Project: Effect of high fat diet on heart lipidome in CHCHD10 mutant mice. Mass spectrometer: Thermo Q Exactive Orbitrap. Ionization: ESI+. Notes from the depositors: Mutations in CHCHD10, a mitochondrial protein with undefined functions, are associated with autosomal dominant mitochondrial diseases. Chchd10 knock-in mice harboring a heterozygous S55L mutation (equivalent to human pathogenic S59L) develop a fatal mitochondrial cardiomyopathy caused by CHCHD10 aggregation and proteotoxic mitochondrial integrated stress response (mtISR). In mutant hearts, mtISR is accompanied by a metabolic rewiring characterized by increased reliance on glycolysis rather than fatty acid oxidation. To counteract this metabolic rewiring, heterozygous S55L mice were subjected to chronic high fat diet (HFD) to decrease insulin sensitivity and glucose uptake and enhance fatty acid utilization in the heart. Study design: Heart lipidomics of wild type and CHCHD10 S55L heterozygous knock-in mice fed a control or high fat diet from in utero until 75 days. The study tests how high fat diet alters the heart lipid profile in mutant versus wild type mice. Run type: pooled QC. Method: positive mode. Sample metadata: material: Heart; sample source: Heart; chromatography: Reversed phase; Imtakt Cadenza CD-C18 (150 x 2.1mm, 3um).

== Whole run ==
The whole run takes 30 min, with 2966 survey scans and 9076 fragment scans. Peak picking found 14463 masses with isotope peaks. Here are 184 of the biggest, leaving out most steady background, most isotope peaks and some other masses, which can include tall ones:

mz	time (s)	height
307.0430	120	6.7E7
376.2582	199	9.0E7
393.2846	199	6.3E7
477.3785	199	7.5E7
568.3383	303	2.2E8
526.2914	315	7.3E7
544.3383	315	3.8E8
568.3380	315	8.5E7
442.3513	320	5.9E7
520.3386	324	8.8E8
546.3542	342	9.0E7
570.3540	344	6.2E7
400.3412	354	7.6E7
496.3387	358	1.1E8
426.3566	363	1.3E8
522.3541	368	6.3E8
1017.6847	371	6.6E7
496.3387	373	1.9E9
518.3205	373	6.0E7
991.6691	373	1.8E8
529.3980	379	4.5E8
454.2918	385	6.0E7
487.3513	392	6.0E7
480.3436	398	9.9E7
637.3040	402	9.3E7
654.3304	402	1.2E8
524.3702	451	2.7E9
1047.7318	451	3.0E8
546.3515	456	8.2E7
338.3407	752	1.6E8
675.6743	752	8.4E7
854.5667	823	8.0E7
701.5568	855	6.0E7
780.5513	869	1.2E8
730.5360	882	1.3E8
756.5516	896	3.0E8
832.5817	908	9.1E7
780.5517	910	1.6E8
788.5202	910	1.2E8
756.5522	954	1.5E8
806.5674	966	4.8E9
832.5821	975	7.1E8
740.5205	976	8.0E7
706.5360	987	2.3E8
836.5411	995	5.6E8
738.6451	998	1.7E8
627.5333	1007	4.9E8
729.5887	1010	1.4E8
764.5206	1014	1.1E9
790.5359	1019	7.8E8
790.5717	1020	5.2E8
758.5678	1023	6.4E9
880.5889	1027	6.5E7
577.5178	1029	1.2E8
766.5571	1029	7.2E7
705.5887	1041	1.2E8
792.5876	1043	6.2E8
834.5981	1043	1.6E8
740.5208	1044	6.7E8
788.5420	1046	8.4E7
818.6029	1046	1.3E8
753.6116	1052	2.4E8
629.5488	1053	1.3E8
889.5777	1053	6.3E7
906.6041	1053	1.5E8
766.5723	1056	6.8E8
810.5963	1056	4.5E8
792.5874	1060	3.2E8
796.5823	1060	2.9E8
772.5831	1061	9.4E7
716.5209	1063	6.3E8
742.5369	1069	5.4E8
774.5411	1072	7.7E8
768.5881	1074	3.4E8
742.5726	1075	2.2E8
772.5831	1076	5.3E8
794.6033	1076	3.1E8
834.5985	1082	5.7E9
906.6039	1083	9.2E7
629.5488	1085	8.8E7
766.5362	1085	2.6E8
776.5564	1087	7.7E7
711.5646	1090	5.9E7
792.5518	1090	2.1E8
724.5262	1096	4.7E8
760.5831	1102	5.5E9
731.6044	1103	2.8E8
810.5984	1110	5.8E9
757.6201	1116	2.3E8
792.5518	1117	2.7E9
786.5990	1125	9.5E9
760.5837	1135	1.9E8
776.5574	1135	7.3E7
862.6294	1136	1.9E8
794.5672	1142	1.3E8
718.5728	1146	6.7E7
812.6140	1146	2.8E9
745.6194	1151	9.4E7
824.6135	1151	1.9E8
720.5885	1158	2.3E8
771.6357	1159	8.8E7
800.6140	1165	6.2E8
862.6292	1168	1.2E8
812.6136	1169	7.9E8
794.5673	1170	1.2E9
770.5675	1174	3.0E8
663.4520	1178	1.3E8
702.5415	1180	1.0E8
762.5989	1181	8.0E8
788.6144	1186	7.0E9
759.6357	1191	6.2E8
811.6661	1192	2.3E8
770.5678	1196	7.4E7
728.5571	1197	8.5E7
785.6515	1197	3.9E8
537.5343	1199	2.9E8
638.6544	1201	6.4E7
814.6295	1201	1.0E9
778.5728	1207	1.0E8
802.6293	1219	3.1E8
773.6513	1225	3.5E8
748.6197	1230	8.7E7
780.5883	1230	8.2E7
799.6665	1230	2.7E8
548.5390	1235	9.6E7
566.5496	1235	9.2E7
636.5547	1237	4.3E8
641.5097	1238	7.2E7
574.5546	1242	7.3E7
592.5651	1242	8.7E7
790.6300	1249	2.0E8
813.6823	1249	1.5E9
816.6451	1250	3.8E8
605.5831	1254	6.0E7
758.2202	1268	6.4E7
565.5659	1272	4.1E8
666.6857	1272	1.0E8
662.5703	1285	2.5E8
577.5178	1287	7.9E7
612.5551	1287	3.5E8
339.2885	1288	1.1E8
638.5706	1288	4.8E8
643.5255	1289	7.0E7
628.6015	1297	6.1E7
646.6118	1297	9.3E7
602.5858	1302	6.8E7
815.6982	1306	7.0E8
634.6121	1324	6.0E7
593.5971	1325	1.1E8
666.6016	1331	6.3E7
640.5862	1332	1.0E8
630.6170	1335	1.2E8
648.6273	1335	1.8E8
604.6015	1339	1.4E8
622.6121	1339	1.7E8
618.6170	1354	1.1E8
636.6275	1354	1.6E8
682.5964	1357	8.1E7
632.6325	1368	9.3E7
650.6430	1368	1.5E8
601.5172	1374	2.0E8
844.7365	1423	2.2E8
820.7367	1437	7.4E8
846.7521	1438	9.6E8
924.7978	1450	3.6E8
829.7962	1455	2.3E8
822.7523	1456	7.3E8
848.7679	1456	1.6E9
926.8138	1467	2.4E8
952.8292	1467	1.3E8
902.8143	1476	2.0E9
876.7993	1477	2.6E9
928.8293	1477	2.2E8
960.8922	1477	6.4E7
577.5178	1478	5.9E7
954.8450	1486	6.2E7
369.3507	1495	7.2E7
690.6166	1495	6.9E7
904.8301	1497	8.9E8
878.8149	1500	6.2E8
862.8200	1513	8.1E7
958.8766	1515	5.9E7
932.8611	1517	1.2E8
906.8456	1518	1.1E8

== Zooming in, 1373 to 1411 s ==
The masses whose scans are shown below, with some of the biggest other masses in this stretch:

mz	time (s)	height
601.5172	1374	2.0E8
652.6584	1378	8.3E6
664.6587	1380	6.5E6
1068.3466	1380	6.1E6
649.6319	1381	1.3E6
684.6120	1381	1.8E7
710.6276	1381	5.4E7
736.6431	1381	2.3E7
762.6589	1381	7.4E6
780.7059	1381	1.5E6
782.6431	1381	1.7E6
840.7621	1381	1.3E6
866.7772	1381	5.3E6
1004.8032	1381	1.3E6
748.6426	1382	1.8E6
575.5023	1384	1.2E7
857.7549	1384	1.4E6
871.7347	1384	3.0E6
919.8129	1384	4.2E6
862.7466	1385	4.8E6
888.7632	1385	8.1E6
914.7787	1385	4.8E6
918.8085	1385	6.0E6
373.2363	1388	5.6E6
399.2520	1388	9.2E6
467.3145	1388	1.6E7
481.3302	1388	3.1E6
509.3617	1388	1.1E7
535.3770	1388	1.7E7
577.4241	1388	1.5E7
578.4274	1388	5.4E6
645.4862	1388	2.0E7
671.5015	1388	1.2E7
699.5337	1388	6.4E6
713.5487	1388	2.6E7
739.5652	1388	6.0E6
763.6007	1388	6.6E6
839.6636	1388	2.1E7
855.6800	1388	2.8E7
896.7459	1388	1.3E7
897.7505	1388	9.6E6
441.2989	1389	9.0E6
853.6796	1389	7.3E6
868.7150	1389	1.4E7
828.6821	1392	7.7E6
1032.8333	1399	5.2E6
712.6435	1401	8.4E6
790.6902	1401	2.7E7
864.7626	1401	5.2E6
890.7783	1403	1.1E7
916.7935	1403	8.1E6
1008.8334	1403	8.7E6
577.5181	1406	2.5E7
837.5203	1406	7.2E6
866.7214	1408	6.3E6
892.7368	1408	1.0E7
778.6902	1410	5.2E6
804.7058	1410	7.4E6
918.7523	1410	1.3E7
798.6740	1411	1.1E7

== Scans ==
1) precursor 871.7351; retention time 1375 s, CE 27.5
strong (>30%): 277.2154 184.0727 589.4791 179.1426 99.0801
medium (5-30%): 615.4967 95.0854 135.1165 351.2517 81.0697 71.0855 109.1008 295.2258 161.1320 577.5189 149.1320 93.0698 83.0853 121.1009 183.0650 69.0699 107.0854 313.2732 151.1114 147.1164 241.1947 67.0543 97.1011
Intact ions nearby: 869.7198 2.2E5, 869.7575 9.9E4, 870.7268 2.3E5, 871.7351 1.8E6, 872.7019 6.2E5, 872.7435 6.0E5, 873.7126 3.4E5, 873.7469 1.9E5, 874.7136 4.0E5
Fragments with one fitting formula: 161.1320 C12H17+, 151.1114 C10H15O+, 149.1320 C11H17+, 147.1164 C11H15+, 135.1165 C10H15+, 121.1009 C9H13+, 109.1008 C8H13+, 107.0854 C8H11+, 99.0801 C6H11O+, 97.1011 C7H13+, 95.0854 C7H11+, 93.0698 C7H9+, 83.0853 C6H11+, 81.0697 C6H9+, 71.0855 C5H11+, 69.0699 C5H9+, 67.0543 C5H7+. Formula: undetermined. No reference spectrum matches.

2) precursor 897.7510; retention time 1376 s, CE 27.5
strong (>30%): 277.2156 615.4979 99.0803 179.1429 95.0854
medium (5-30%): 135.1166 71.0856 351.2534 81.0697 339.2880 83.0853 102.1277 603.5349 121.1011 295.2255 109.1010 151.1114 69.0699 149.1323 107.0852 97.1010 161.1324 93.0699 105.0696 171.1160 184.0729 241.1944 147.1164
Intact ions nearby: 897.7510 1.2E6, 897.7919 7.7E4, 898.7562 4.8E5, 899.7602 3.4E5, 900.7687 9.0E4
Best ion formula, uncertain: C57H101O7+. Another ion of the same compound would help confirm this.
Assigned peaks:
  69.0699 C5H9+
  71.0856 C5H11+
  81.0697 C6H9+
  83.0853 C6H11+
  93.0699 C7H9+
  95.0854 C7H11+
  97.1010 C7H13+
  99.0803 C6H11O+
  105.0696 C8H9+
  107.0852 C8H11+
  109.1010 C8H13+
  121.1011 C9H13+
  135.1166 C10H15+
  147.1164 C11H15+
  149.1323 C11H17+
  151.1114 C10H15O+
  161.1324 C12H17+
  171.1160 C13H15+
  179.1429 C12H19O+
  241.1944 C18H25+
  277.2156 C18H29O2+
  295.2255 C18H31O3+
  339.2880 C21H39O3+
  351.2534 C21H35O4+
  603.5349 C39H71O4+
  615.4979 C39H67O5+

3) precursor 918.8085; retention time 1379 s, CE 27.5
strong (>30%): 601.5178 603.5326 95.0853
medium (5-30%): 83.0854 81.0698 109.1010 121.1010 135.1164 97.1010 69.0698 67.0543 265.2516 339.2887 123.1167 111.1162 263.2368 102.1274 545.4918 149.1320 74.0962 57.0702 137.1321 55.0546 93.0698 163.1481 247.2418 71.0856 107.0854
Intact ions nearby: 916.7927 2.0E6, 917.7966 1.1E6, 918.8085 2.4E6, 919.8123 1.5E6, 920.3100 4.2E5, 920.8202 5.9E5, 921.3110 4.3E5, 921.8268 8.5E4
Best ion formula, uncertain: C57H108NO7+.
Assigned peaks:
  55.0546 C4H7+
  57.0702 C4H9+
  67.0543 C5H7+
  69.0698 C5H9+
  71.0856 C5H11+
  81.0698 C6H9+
  83.0854 C6H11+
  93.0698 C7H9+
  95.0853 C7H11+
  97.1010 C7H13+
  107.0854 C8H11+
  109.1010 C8H13+
  111.1162 C8H15+
  121.1010 C9H13+
  123.1167 C9H15+
  135.1164 C10H15+
  137.1321 C10H17+
  149.1320 C11H17+
  163.1481 C12H19+
  247.2418 C18H31+
  263.2368 C18H31O+
  265.2516 C18H33O+
  339.2887 C21H39O3+
  545.4918 C36H65O3+
  601.5178 C39H69O4+
  603.5326 C39H71O4+

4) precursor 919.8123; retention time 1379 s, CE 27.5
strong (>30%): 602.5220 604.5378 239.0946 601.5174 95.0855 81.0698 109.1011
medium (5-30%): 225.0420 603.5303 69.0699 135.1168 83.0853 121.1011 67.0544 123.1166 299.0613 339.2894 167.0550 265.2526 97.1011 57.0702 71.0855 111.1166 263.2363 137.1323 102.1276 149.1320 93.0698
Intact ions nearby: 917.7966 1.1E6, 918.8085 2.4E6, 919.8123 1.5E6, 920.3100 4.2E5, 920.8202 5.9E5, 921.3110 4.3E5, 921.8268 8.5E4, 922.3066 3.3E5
Best ion formula, uncertain: C57H108NO7+. What was isolated is the M+1 isotope of that ion.

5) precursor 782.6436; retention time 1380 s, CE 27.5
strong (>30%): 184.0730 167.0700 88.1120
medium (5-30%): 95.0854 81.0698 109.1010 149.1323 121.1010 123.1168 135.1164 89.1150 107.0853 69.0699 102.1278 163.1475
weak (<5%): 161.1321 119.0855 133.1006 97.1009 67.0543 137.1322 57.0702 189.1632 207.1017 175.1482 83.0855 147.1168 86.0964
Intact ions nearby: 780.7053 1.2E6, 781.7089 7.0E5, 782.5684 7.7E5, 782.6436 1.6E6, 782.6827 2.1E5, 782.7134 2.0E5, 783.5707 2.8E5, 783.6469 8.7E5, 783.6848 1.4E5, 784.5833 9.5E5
Fragments with one fitting formula: 163.1475 C12H19+, 149.1323 C11H17+, 135.1164 C10H15+, 123.1168 C9H15+, 121.1010 C9H13+, 109.1010 C8H13+, 107.0853 C8H11+, 102.1278 C6H16N+, 95.0854 C7H11+, 88.1120 C5H14N+, 81.0698 C6H9+, 69.0699 C5H9+. Formula: undetermined. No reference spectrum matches.

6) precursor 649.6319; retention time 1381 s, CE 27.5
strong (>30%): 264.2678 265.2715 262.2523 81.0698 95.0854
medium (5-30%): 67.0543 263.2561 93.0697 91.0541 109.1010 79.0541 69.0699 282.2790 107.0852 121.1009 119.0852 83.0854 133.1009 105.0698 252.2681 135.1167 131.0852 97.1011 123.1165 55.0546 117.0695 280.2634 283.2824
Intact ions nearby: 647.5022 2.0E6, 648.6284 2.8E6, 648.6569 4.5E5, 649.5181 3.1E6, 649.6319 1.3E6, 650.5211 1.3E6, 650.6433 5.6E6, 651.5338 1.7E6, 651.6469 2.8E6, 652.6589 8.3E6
Likely the lipid Cer 42:2;O2 (C42H81NO3, [M+H]+). What was isolated is the M+1 isotope of that ion. The spectrum may be mixed.

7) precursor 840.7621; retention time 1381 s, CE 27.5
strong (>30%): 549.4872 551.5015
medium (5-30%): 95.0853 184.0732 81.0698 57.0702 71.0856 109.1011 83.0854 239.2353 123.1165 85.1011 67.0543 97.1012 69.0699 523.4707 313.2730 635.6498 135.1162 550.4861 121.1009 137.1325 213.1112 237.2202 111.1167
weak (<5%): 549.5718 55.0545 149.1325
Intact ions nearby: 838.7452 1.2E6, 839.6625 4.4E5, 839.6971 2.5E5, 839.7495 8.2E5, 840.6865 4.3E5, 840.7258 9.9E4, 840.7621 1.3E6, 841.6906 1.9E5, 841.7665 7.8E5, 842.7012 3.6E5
The ion is C51H102NO7+. Class: Glycerolipids.
Assigned peaks:
  57.0702 C4H9+
  67.0543 C5H7+
  69.0699 C5H9+
  71.0856 C5H11+
  81.0698 C6H9+
  83.0854 C6H11+
  85.1011 C6H13+
  95.0853 C7H11+
  97.1012 C7H13+
  109.1011 C8H13+
  111.1167 C8H15+
  121.1009 C9H13+
  123.1165 C9H15+
  135.1162 C10H15+
  137.1325 C10H17+
  213.1112 C11H17O4+
  237.2202 C16H29O+
  313.2730 C19H37O3+
  523.4707 C33H63O4+
  551.5015 C35H67O4+

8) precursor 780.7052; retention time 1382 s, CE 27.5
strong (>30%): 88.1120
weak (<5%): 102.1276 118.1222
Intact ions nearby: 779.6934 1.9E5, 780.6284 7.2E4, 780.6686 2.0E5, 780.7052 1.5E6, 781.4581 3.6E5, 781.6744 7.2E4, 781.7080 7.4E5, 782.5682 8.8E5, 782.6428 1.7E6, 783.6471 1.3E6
Best ion formula, uncertain: C48H94NO6+.

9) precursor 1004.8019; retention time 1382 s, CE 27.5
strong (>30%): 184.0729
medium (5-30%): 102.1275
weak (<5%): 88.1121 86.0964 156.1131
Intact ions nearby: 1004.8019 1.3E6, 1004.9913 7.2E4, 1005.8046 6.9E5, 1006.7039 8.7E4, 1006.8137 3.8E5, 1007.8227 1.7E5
A weak lead: PC 52:5, C60H110NO8P, [M+H]+.
Assigned peaks:
  88.1121 C5H14N+
  102.1275 C6H16N+

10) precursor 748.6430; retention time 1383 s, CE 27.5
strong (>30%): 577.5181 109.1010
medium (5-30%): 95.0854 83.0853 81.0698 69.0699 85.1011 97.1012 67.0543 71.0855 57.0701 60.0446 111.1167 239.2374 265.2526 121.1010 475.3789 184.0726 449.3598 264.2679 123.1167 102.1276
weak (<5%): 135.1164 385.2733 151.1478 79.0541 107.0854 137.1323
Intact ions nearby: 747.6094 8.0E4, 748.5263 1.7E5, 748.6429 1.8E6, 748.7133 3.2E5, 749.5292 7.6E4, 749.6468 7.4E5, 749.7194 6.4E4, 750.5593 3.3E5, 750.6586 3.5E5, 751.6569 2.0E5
The ion is C46H86NO6+.
Assigned peaks:
  57.0701 C4H9+
  67.0543 C5H7+
  69.0699 C5H9+
  71.0855 C5H11+
  79.0541 C6H7+
  81.0698 C6H9+
  83.0853 C6H11+
  85.1011 C6H13+
  95.0854 C7H11+
  97.1012 C7H13+
  109.1010 C8H13+
  111.1167 C8H15+
  121.1010 C9H13+
  123.1167 C9H15+
  135.1164 C10H15+
  151.1478 C11H19+
  239.2374 C16H31O+
  264.2679 C18H34N+
  265.2526 C18H33O+
  385.2733 C25H37O3+
  475.3789 C30H51O4+
  577.5181 C37H69O4+

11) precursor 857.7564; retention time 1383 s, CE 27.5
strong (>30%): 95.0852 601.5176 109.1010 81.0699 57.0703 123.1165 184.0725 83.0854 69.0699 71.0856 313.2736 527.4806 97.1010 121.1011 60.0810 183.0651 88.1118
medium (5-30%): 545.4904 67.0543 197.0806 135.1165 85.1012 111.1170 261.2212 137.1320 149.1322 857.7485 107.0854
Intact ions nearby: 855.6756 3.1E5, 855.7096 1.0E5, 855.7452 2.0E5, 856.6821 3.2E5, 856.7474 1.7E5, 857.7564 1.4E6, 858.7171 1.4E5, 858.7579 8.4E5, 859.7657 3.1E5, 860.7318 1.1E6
Fragments with one fitting formula: 149.1322 C11H17+, 137.1320 C10H17+, 135.1165 C10H15+, 123.1165 C9H15+, 121.1011 C9H13+, 111.1170 C8H15+, 109.1010 C8H13+, 107.0854 C8H11+, 97.1010 C7H13+, 95.0852 C7H11+, 88.1118 C5H14N+, 85.1012 C6H13+, 83.0854 C6H11+, 81.0699 C6H9+, 71.0856 C5H11+, 69.0699 C5H9+, 67.0543 C5H7+, 60.0810 C3H10N+, 57.0703 C4H9+. Formula: undetermined. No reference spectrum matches.

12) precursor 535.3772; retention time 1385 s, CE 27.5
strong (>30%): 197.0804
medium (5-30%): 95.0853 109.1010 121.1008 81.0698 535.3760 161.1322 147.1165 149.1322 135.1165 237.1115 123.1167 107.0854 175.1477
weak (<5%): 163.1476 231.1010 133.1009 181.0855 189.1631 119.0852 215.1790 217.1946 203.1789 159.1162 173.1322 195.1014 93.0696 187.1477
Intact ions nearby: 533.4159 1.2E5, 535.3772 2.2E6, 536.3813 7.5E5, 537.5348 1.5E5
Best ion formula, uncertain: C35H51O4+.
Assigned peaks:
  81.0698 C6H9+
  95.0853 C7H11+
  107.0854 C8H11+
  109.1010 C8H13+
  121.1008 C9H13+
  123.1167 C9H15+
  133.1009 C10H13+
  135.1165 C10H15+
  147.1165 C11H15+
  149.1322 C11H17+
  161.1322 C12H17+
  163.1476 C12H19+
  175.1477 C13H19+
  181.0855 C10H13O3+
  189.1631 C14H21+
  197.0804 C10H13O4+
  231.1010 C14H15O3+
  237.1115 C13H17O4+
  535.3760 C35H51O4+ precursor

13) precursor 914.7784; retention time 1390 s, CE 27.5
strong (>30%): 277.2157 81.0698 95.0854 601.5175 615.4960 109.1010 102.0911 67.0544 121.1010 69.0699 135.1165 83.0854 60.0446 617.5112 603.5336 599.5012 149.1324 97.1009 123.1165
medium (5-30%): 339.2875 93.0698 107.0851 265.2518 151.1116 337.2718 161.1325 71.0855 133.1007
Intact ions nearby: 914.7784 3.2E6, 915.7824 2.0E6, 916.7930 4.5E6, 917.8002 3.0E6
The ion is C57H104NO7+. Class: Glycerolipids.
Assigned peaks:
  67.0544 C5H7+
  69.0699 C5H9+
  71.0855 C5H11+
  81.0698 C6H9+
  83.0854 C6H11+
  93.0698 C7H9+
  95.0854 C7H11+
  97.1009 C7H13+
  107.0851 C8H11+
  109.1010 C8H13+
  121.1010 C9H13+
  123.1165 C9H15+
  133.1007 C10H13+
  135.1165 C10H15+
  149.1324 C11H17+
  151.1116 C10H15O+
  161.1325 C12H17+
  265.2518 C18H33O+
  277.2157 C18H29O2+
  339.2875 C21H39O3+
  599.5012 C39H67O4+
  601.5175 C39H69O4+
  603.5336 C39H71O4+
  615.4960 C39H67O5+
  617.5112 C39H69O5+

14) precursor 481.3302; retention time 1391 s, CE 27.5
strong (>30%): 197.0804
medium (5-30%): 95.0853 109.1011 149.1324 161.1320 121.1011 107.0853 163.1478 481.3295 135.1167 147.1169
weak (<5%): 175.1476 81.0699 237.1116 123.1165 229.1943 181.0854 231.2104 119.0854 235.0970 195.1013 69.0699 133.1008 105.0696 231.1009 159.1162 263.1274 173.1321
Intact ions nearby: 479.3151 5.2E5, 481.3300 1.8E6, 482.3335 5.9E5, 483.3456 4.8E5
Formula only (level 4): C31H44O4, [M+H]+.
Assigned peaks:
  81.0699 C6H9+
  95.0853 C7H11+
  107.0853 C8H11+
  109.1011 C8H13+
  121.1011 C9H13+
  135.1167 C10H15+
  147.1169 C11H15+
  149.1324 C11H17+
  161.1320 C12H17+
  163.1478 C12H19+
  175.1476 C13H19+
  197.0804 C10H13O4+
  237.1116 C13H17O4+
  481.3295 C31H45O4+ precursor

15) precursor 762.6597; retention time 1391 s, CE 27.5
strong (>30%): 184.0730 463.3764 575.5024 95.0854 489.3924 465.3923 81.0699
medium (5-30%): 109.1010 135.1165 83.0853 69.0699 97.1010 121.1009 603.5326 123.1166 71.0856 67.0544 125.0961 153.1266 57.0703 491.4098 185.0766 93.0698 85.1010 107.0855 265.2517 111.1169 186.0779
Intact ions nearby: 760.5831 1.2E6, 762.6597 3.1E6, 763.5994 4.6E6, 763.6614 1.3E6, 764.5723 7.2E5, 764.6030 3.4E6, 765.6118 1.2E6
triacylglycerol; TG 44:3; C47H84O6; [M+NH4]+.
Assigned peaks:
  57.0703 C4H9+
  67.0544 C5H7+
  69.0699 C5H9+
  71.0856 C5H11+
  81.0699 C6H9+
  83.0853 C6H11+
  85.1010 C6H13+
  93.0698 C7H9+
  95.0854 C7H11+
  97.1010 C7H13+
  107.0855 C8H11+
  109.1010 C8H13+
  111.1169 C8H15+
  121.1009 C9H13+
  123.1166 C9H15+
  125.0961 C8H13O+
  135.1165 C10H15+
  153.1266 C10H17O+
  265.2517 C18H33O+
  463.3764 C29H51O4+
  465.3923 C29H53O4+
  489.3924 C31H53O4+
  491.4098 C31H55O4+
  575.5024 C37H67O4+
  603.5326 C39H71O4+

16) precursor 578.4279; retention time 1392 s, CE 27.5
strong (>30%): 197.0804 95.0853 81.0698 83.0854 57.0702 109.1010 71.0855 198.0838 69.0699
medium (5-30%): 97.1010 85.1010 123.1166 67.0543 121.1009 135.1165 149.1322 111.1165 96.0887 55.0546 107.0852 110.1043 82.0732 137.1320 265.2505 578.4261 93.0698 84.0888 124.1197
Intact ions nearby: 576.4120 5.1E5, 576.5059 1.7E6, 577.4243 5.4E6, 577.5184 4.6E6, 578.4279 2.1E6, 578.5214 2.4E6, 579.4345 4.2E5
Best ion formula, uncertain: C38H57O4+. What was isolated is the M+1 isotope of that ion. The spectrum may be mixed.

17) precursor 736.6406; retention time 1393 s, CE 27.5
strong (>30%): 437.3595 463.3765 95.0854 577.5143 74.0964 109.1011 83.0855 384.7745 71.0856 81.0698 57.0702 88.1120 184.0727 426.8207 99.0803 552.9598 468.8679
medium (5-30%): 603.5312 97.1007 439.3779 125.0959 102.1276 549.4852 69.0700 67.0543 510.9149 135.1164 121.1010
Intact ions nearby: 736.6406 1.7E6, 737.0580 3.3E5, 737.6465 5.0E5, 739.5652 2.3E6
Formula only (level 4): ion C45H86NO6+; adduct uncertain.
Assigned peaks:
  57.0702 C4H9+
  67.0543 C5H7+
  69.0700 C5H9+
  71.0856 C5H11+
  74.0964 C4H12N+
  81.0698 C6H9+
  83.0855 C6H11+
  88.1120 C5H14N+
  95.0854 C7H11+
  97.1007 C7H13+
  99.0803 C6H11O+
  102.1276 C6H16N+
  109.1011 C8H13+
  121.1010 C9H13+
  125.0959 C8H13O+
  135.1164 C10H15+
  439.3779 C27H51O4+
  463.3765 C29H51O4+
  549.4852 C35H65O4+

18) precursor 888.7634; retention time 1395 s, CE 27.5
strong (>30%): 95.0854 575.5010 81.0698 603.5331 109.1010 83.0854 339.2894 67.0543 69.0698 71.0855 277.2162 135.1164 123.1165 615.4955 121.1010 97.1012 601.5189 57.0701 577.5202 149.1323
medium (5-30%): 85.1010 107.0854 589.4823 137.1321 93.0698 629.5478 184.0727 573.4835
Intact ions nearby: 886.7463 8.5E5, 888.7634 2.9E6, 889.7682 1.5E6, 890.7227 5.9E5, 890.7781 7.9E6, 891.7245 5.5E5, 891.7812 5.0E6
Best ion formula, uncertain: C55H102NO7+.
Assigned peaks:
  57.0701 C4H9+
  67.0543 C5H7+
  69.0698 C5H9+
  71.0855 C5H11+
  81.0698 C6H9+
  83.0854 C6H11+
  85.1010 C6H13+
  93.0698 C7H9+
  95.0854 C7H11+
  97.1012 C7H13+
  107.0854 C8H11+
  109.1010 C8H13+
  121.1010 C9H13+
  123.1165 C9H15+
  135.1164 C10H15+
  137.1321 C10H17+
  149.1323 C11H17+
  277.2162 C18H29O2+
  339.2894 C21H39O3+
  575.5010 C37H67O4+
  577.5202 C37H69O4+
  589.4823 C37H65O5+
  601.5189 C39H69O4+
  603.5331 C39H71O4+
  615.4955 C39H67O5+
  629.5478 C41H73O4+

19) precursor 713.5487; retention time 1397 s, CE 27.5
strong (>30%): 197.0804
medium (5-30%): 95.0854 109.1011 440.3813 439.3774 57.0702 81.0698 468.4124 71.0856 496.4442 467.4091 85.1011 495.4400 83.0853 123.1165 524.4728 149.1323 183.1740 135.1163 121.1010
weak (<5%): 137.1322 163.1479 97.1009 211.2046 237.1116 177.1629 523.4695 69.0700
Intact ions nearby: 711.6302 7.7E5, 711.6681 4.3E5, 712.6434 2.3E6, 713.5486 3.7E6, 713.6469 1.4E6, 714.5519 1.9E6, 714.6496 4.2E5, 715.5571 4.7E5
Fragments with one fitting formula: 149.1323 C11H17+, 135.1163 C10H15+, 123.1165 C9H15+, 121.1010 C9H13+, 109.1011 C8H13+, 95.0854 C7H11+, 85.1011 C6H13+, 83.0853 C6H11+, 81.0698 C6H9+, 71.0856 C5H11+, 57.0702 C4H9+. Formula: undetermined. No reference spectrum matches.

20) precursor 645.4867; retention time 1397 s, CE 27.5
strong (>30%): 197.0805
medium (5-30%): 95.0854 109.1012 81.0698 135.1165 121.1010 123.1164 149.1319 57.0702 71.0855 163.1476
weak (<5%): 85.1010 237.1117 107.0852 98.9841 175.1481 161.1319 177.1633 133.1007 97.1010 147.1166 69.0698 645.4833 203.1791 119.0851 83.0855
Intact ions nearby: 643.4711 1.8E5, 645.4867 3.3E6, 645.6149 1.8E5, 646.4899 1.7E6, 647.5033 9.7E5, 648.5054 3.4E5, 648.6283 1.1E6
Ranked ion formulas (unconfirmed): C43H65O4+, score 0.77. The first would be C43H64O4 as [M+H]+. Assuming C43H65O4+: assigned ions: 237.1117 C13H17O4+, 197.0805 C10H13O4+, 163.1476 C12H19+, 149.1319 C11H17+, 135.1165 C10H15+, 123.1164 C9H15+, 121.1010 C9H13+, 109.1012 C8H13+, 95.0854 C7H11+, 85.1010 C6H13+, 81.0698 C6H9+, 71.0855 C5H11+, 57.0702 C4H9+. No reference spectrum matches.

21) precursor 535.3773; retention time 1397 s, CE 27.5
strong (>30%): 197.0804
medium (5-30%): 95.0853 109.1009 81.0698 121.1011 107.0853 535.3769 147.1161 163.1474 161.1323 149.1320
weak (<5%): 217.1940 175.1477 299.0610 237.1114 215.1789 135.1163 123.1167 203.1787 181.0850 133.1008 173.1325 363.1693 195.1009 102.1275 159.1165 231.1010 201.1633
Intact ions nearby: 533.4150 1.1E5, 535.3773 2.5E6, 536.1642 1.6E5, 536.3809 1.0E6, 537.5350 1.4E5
Best ion formula, uncertain: C35H51O4+.
Assigned peaks:
  81.0698 C6H9+
  95.0853 C7H11+
  107.0853 C8H11+
  109.1009 C8H13+
  121.1011 C9H13+
  123.1167 C9H15+
  135.1163 C10H15+
  147.1161 C11H15+
  149.1320 C11H17+
  161.1323 C12H17+
  163.1474 C12H19+
  175.1477 C13H19+
  197.0804 C10H13O4+
  215.1789 C16H23+
  217.1940 C16H25+
  237.1114 C13H17O4+
  535.3769 C35H51O4+ precursor

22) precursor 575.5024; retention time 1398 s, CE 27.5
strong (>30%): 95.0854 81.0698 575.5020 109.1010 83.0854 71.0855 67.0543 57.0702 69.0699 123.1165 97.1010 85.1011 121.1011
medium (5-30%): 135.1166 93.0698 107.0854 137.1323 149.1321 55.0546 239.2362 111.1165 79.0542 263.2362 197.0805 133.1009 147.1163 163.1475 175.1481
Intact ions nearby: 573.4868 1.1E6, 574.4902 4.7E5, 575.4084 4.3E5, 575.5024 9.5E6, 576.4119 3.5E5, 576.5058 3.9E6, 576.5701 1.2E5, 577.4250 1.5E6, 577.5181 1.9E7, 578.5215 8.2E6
The ion is C37H67O4+.
Assigned peaks:
  55.0546 C4H7+
  57.0702 C4H9+
  67.0543 C5H7+
  69.0699 C5H9+
  71.0855 C5H11+
  79.0542 C6H7+
  81.0698 C6H9+
  83.0854 C6H11+
  85.1011 C6H13+
  93.0698 C7H9+
  95.0854 C7H11+
  97.1010 C7H13+
  107.0854 C8H11+
  109.1010 C8H13+
  111.1165 C8H15+
  121.1011 C9H13+
  123.1165 C9H15+
  133.1009 C10H13+
  135.1166 C10H15+
  137.1323 C10H17+
  147.1163 C11H15+
  149.1321 C11H17+
  163.1475 C12H19+
  175.1481 C13H19+
  197.0805 C10H13O4+
  239.2362 C16H31O+
  263.2362 C18H31O+
  575.5020 C37H67O4+ precursor

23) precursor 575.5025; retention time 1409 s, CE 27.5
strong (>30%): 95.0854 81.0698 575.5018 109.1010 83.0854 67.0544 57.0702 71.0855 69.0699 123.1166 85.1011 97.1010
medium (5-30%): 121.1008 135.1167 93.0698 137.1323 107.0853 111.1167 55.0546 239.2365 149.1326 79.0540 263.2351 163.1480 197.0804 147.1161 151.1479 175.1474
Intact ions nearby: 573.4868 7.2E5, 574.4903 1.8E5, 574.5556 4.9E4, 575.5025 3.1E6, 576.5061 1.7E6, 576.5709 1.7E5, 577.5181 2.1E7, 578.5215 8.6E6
The ion is C37H67O4+.
Assigned peaks:
  55.0546 C4H7+
  57.0702 C4H9+
  67.0544 C5H7+
  69.0699 C5H9+
  71.0855 C5H11+
  79.0540 C6H7+
  81.0698 C6H9+
  83.0854 C6H11+
  85.1011 C6H13+
  93.0698 C7H9+
  95.0854 C7H11+
  97.1010 C7H13+
  107.0853 C8H11+
  109.1010 C8H13+
  111.1167 C8H15+
  121.1008 C9H13+
  123.1166 C9H15+
  135.1167 C10H15+
  137.1323 C10H17+
  147.1161 C11H15+
  149.1326 C11H17+
  151.1479 C11H19+
  163.1480 C12H19+
  175.1474 C13H19+
  197.0804 C10H13O4+
  239.2365 C16H31O+
  575.5018 C37H67O4+ precursor

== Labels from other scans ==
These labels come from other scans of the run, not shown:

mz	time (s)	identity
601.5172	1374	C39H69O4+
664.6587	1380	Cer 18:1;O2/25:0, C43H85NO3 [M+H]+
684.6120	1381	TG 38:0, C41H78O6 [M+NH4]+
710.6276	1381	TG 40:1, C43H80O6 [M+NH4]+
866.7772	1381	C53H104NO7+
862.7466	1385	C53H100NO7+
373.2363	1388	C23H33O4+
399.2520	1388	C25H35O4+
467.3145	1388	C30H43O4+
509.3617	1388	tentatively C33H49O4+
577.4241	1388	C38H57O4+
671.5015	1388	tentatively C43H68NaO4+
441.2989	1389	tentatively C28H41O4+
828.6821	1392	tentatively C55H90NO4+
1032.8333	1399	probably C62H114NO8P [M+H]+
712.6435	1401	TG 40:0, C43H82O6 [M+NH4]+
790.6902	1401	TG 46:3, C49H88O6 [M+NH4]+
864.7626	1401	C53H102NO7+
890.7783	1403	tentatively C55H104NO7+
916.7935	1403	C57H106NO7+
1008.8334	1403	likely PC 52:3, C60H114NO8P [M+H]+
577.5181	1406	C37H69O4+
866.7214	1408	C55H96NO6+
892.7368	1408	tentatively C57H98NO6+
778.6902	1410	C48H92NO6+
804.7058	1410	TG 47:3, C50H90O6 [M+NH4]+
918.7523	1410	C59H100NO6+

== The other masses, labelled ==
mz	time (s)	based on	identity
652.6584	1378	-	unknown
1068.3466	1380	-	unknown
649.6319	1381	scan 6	perhaps an isotope peak of C42H82NO3+
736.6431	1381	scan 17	C45H86NO6+
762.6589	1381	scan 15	TG 44:3, C47H84O6 [M+NH4]+
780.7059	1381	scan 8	tentatively C48H94NO6+
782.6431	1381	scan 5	unknown
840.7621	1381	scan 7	C51H102NO7+
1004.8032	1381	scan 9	tentatively PC 52:5, C60H110NO8P [M+H]+
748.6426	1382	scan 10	C46H86NO6+
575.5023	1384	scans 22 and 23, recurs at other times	C37H67O4+ (perhaps background, or a peak's tail)
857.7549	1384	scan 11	unknown
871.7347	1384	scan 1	unknown
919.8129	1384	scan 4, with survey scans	probably an isotope peak of 918.8085
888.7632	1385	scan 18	tentatively C55H102NO7+
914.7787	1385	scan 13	C57H104NO7+
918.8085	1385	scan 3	tentatively C57H108NO7+
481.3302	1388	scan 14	probably C31H44O4 [M+H]+
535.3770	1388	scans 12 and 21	tentatively C35H51O4+
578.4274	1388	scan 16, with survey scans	probably an isotope peak of 577.4241
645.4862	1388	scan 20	unknown
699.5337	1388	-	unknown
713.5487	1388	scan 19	unknown
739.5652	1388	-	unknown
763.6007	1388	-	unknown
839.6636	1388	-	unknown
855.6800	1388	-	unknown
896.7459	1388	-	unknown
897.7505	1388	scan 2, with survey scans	probably an isotope peak of 896.7459, and not the ion that its scan alone suggests
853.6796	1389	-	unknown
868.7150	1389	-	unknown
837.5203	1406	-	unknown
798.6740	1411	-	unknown